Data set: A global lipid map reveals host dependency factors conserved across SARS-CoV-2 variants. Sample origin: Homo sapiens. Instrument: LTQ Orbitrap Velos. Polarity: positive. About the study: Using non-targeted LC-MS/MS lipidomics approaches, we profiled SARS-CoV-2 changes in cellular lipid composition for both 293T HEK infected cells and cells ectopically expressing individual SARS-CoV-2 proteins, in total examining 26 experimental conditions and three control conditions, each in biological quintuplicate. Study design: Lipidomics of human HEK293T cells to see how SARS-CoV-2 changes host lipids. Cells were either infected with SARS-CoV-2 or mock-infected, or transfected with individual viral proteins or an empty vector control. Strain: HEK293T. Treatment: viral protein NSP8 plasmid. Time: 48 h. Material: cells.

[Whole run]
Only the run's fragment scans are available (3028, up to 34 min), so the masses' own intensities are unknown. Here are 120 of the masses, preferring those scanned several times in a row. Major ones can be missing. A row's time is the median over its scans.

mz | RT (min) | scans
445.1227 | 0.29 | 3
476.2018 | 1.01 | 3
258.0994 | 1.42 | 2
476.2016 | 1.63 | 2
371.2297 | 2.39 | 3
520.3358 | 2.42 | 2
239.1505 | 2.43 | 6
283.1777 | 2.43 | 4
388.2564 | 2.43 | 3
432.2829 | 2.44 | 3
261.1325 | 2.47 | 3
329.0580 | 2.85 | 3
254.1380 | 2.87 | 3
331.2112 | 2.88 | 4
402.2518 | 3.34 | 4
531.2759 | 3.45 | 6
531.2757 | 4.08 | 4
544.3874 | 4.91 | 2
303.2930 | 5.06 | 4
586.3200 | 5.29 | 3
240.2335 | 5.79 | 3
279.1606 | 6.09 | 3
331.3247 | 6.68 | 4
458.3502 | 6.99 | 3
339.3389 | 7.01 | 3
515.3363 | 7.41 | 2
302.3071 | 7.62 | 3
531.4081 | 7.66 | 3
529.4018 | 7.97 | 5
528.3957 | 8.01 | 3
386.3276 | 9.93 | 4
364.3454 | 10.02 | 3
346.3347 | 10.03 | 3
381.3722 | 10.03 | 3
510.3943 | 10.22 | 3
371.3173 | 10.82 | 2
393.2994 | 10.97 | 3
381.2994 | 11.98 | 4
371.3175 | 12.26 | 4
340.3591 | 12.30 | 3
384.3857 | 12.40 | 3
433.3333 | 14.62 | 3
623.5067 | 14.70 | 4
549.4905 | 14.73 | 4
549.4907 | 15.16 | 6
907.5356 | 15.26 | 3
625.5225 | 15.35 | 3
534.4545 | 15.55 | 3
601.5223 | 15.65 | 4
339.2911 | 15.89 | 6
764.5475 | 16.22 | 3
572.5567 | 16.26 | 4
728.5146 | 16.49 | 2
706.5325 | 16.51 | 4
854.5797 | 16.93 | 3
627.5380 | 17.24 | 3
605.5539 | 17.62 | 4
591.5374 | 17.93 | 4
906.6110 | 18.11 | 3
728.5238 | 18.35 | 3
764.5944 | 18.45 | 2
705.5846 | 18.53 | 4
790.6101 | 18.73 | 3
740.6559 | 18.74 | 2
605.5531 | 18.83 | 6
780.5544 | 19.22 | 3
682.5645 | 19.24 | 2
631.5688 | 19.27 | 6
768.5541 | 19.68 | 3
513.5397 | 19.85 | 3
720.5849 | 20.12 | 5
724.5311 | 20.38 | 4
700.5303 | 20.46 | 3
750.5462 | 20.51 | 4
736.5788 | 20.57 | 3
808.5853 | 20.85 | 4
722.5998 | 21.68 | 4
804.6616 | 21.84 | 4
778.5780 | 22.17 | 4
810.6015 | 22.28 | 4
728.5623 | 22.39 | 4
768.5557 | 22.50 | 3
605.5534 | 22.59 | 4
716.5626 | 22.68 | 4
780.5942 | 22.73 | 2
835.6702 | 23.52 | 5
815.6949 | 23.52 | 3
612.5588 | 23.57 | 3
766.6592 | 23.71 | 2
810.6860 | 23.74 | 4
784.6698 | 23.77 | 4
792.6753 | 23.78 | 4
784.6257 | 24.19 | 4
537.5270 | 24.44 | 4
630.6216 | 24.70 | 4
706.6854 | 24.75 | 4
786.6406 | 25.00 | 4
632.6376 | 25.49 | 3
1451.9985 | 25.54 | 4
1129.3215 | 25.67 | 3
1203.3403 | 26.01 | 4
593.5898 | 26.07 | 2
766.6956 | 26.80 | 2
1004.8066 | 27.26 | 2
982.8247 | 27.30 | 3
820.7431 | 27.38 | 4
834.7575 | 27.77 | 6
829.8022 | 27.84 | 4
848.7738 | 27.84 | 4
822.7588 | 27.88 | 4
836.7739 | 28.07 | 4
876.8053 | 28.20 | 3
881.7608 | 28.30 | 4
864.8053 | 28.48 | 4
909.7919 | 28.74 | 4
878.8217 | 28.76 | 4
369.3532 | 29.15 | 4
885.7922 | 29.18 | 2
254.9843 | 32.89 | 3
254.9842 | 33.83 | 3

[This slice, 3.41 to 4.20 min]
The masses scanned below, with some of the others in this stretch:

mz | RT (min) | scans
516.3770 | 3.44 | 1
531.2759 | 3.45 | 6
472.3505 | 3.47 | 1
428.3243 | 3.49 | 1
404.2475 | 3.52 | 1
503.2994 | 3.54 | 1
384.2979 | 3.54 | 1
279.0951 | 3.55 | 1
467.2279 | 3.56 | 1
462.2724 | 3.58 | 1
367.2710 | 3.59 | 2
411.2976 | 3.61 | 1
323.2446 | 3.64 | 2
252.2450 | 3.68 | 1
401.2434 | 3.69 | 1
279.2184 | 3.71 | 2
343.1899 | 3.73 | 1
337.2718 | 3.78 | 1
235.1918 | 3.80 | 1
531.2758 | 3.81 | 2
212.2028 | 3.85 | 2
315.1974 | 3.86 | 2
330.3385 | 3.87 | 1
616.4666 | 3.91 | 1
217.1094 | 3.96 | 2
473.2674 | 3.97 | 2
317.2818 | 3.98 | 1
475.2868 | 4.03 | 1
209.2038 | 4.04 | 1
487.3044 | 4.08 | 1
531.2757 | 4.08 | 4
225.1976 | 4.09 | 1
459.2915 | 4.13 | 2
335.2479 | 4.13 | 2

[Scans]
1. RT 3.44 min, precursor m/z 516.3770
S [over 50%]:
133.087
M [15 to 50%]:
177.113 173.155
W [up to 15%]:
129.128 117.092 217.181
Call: [M+NH4]+ of C24H50O10; best candidate, uncertain: CCCCCCOCCOCCOCCOCCOCCOCCOCCOCCOCCO. Class: Organooxygen compounds.
Possible structures for C24H50O10 [M+NH4]+ (probability):
CCCCCCOCCOCCOCCOCCOCCOCCOCCOCCOCCO, p=0.62
CCC(C)CCOCCOCCOCCOCCOCCOCCOCCOCCOCCO (in silico), p=0.03
something else, p=0.35
Annotated peaks:
m/z 117.092 C6H13O2+
m/z 129.128 C8H17O+
m/z 133.087 C6H13O3+
m/z 173.155 C10H21O2+
m/z 177.113 C8H17O4+
m/z 217.181 C12H25O3+

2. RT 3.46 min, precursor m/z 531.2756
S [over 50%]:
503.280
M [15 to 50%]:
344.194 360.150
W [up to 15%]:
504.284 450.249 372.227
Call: Ion formula C30H31N10+; adduct and structure open. A better scan would help confirm this.

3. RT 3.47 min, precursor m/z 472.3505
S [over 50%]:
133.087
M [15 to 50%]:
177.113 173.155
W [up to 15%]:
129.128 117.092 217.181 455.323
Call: [M+NH4]+ of C22H46O9; best candidate, uncertain: CCCCCCOCCOCCOCCOCCOCCOCCOCCOCCO. Class: Organooxygen compounds.
Possible structures for C22H46O9 [M+NH4]+ (probability):
CCCCCCOCCOCCOCCOCCOCCOCCOCCOCCO, p=0.66
CCC(C)CCOCCOCCOCCOCCOCCOCCOCCOCCO, p=0.08
something else, p=0.26
Annotated peaks:
m/z 117.092 C6H13O2+
m/z 129.128 C8H17O+
m/z 133.087 C6H13O3+
m/z 173.155 C10H21O2+
m/z 177.113 C8H17O4+
m/z 217.181 C12H25O3+
m/z 455.323 C22H47O9+ (loss of NH3)

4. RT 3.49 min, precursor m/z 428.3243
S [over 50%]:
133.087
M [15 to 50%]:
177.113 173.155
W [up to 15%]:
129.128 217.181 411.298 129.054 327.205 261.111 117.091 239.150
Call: [M+NH4]+ of C20H42O8; best candidate, uncertain: CCCCCCOCCOCCOCCOCCOCCOCCOCCO. Class: Organooxygen compounds.
Possible structures for C20H42O8 [M+NH4]+ (probability):
CCCCCCOCCOCCOCCOCCOCCOCCOCCO, p=0.50
CCC(C)CCOCCOCCOCCOCCOCCOCCOCCO, p=0.10
CC(C)(C)CCOCCOCCOCCOCCOCCOCCOCCO, p=0.06
CCCC(C)COCCOCCOCCOCCOCCOCCOCCO, p=0.03
something else, p=0.31
Annotated peaks:
m/z 117.091 C6H13O2+
m/z 129.128 C8H17O+
m/z 133.087 C6H13O3+
m/z 173.155 C10H21O2+
m/z 177.113 C8H17O4+
m/z 217.181 C12H25O3+
m/z 239.150 C10H23O6+
m/z 411.298 C20H43O8+ (loss of NH3)

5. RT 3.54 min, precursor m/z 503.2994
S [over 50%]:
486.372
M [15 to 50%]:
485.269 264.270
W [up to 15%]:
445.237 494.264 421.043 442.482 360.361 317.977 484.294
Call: Best ion formula, uncertain: C24H43N2O9+. Another ion of the same compound would help confirm this. Some main peaks are unassigned, so the spectrum may be mixed.

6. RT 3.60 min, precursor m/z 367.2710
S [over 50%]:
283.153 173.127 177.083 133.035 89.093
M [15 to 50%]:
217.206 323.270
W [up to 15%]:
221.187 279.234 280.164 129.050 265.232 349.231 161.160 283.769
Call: Ion formula C18H39O7+; adduct and structure open. A better scan would help confirm this. Some main peaks are unassigned, so the spectrum may be mixed.

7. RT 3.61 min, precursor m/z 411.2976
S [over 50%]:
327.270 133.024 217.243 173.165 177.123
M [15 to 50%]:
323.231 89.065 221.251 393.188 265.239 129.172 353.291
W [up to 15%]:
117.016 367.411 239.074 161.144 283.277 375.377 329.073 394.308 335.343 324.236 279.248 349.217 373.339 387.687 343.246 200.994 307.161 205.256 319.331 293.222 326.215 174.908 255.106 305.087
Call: Ion formula C20H43O8+; adduct and structure open. A better scan would help confirm this. Some main peaks are unassigned, so the spectrum may be mixed.

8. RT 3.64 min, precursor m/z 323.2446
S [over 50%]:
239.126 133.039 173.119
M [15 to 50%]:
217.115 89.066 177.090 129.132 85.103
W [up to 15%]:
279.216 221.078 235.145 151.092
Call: Ion formula C16H35O6+; adduct and structure open. A better scan would help confirm this. Some main peaks are unassigned, so the spectrum may be mixed.

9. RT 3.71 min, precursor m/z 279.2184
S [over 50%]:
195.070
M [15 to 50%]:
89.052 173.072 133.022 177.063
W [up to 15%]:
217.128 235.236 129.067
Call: Ion formula C14H31O5+; adduct and structure open. A better scan would help confirm this. Some main peaks are unassigned, so the spectrum may be mixed.

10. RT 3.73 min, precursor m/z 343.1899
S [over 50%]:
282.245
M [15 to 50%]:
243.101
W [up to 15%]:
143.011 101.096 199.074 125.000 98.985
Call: Likely formula C14H31O7P ([M+H]+, ion C14H32O7P+). Some main peaks are unassigned, so the spectrum may be mixed.

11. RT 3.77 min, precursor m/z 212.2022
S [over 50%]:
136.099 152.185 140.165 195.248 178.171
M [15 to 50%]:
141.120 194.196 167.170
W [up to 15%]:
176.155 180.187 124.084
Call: Best ion formula, uncertain: C13H26NO+. A better scan would help confirm this. Some main peaks are unassigned, so the spectrum may be mixed.

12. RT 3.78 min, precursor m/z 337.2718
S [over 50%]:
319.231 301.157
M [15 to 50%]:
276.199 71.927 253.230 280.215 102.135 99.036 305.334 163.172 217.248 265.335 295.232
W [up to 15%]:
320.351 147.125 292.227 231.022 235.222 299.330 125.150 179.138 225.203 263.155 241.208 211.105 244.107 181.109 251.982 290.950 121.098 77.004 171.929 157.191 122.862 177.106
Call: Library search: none. Formula: undetermined. Small ions: 147.125 C5H15N4O+, 121.098 C4H13N2O2+.

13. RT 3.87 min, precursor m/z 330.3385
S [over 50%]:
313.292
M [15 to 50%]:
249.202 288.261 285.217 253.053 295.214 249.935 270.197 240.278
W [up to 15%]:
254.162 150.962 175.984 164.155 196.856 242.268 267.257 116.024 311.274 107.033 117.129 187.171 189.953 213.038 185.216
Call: Best ion formula, uncertain: C20H44NO2+. Some main peaks are unassigned, so the spectrum may be mixed.

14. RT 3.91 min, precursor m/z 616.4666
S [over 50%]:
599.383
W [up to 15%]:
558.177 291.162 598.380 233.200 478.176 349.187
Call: Ion formula C30H66NO11+; adduct and structure open. A better scan would help confirm this. Some main peaks are unassigned, so the spectrum may be mixed.

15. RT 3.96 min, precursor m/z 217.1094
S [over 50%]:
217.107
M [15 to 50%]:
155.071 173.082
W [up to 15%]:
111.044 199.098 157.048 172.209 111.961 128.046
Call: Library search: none. Formula: undetermined. Small ions: 155.071 C8H11O3+.

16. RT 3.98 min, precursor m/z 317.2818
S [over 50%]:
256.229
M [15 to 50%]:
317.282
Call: Best ion formula, uncertain: C17H37N2O3+. A better scan would help confirm this.
Annotated peaks:
m/z 256.229 C15H30NO2+ (loss of C2H7NO)
m/z 317.282 C17H37N2O3+ precursor

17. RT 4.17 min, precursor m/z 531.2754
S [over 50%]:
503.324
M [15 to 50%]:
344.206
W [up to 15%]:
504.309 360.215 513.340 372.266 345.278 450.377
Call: Ion formula C30H31N10+; adduct and structure open. A better scan would help confirm this. Some main peaks are unassigned, so the spectrum may be mixed.

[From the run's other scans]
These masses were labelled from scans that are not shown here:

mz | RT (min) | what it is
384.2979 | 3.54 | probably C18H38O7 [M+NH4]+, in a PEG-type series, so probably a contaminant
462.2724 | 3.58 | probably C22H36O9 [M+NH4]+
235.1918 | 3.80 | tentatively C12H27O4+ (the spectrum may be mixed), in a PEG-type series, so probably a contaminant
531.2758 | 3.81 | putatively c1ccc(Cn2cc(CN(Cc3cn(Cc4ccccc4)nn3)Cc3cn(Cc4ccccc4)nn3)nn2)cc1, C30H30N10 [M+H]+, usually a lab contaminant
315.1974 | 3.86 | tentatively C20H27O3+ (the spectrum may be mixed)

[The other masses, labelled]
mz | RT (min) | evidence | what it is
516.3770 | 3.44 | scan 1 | tentatively CCCCCCOCCOCCOCCOCCOCCOCCOCCOCCOCCO, C24H50O10 [M+NH4]+, usually a lab contaminant
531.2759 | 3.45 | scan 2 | probably C30H31N10+
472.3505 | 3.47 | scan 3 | tentatively CCCCCCOCCOCCOCCOCCOCCOCCOCCOCCO, C22H46O9 [M+NH4]+, usually a lab contaminant
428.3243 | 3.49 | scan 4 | tentatively CCCCCCOCCOCCOCCOCCOCCOCCOCCO, C20H42O8 [M+NH4]+, usually a lab contaminant
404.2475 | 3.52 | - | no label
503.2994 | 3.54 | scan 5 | tentatively C24H43N2O9+ (the spectrum may be mixed)
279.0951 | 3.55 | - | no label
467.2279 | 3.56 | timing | probably [M+Na]+ of the molecule that gives 462.2724 (C22H36O9)
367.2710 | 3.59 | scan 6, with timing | probably [M+H]+ of the molecule that gives 384.2979 (C18H38O7), in a PEG-type series, so probably a contaminant
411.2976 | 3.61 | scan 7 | probably C20H43O8+ (the spectrum may be mixed), in a PEG-type series, so probably a contaminant
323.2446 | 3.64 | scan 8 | probably C16H35O6+ (the spectrum may be mixed), in a PEG-type series, so probably a contaminant
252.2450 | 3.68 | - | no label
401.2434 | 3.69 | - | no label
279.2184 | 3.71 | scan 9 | probably C14H31O5+ (the spectrum may be mixed), in a PEG-type series, so probably a contaminant
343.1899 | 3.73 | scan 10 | probably C14H31O7P [M+H]+ (the spectrum may be mixed)
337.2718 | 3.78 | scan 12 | no label
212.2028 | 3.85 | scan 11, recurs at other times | tentatively C13H26NO+ (the spectrum may be mixed) (perhaps background, or a peak's tail)
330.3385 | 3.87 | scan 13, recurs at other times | tentatively C20H44NO2+ (the spectrum may be mixed) (perhaps background, or a peak's tail)
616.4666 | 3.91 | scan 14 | probably C30H66NO11+ (the spectrum may be mixed)
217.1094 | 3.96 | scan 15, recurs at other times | no label (perhaps background, or a peak's tail)
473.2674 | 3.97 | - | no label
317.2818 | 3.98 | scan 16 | tentatively C17H37N2O3+
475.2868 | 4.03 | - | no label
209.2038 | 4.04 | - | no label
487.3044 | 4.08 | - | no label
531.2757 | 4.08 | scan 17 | probably C30H31N10+ (the spectrum may be mixed)
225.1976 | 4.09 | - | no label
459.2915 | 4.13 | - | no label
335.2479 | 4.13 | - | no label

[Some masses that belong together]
- At 3.54 min, 2 masses probably come from one molecule, C18H38O7, in a PEG-type series, so probably a contaminant: 384.2979 [M+NH4]+ and 367.2710 [M+H]+.
- At 3.58 min, 2 masses probably come from one molecule, C22H36O9: 462.2724 [M+NH4]+ and 467.2279 [M+Na]+.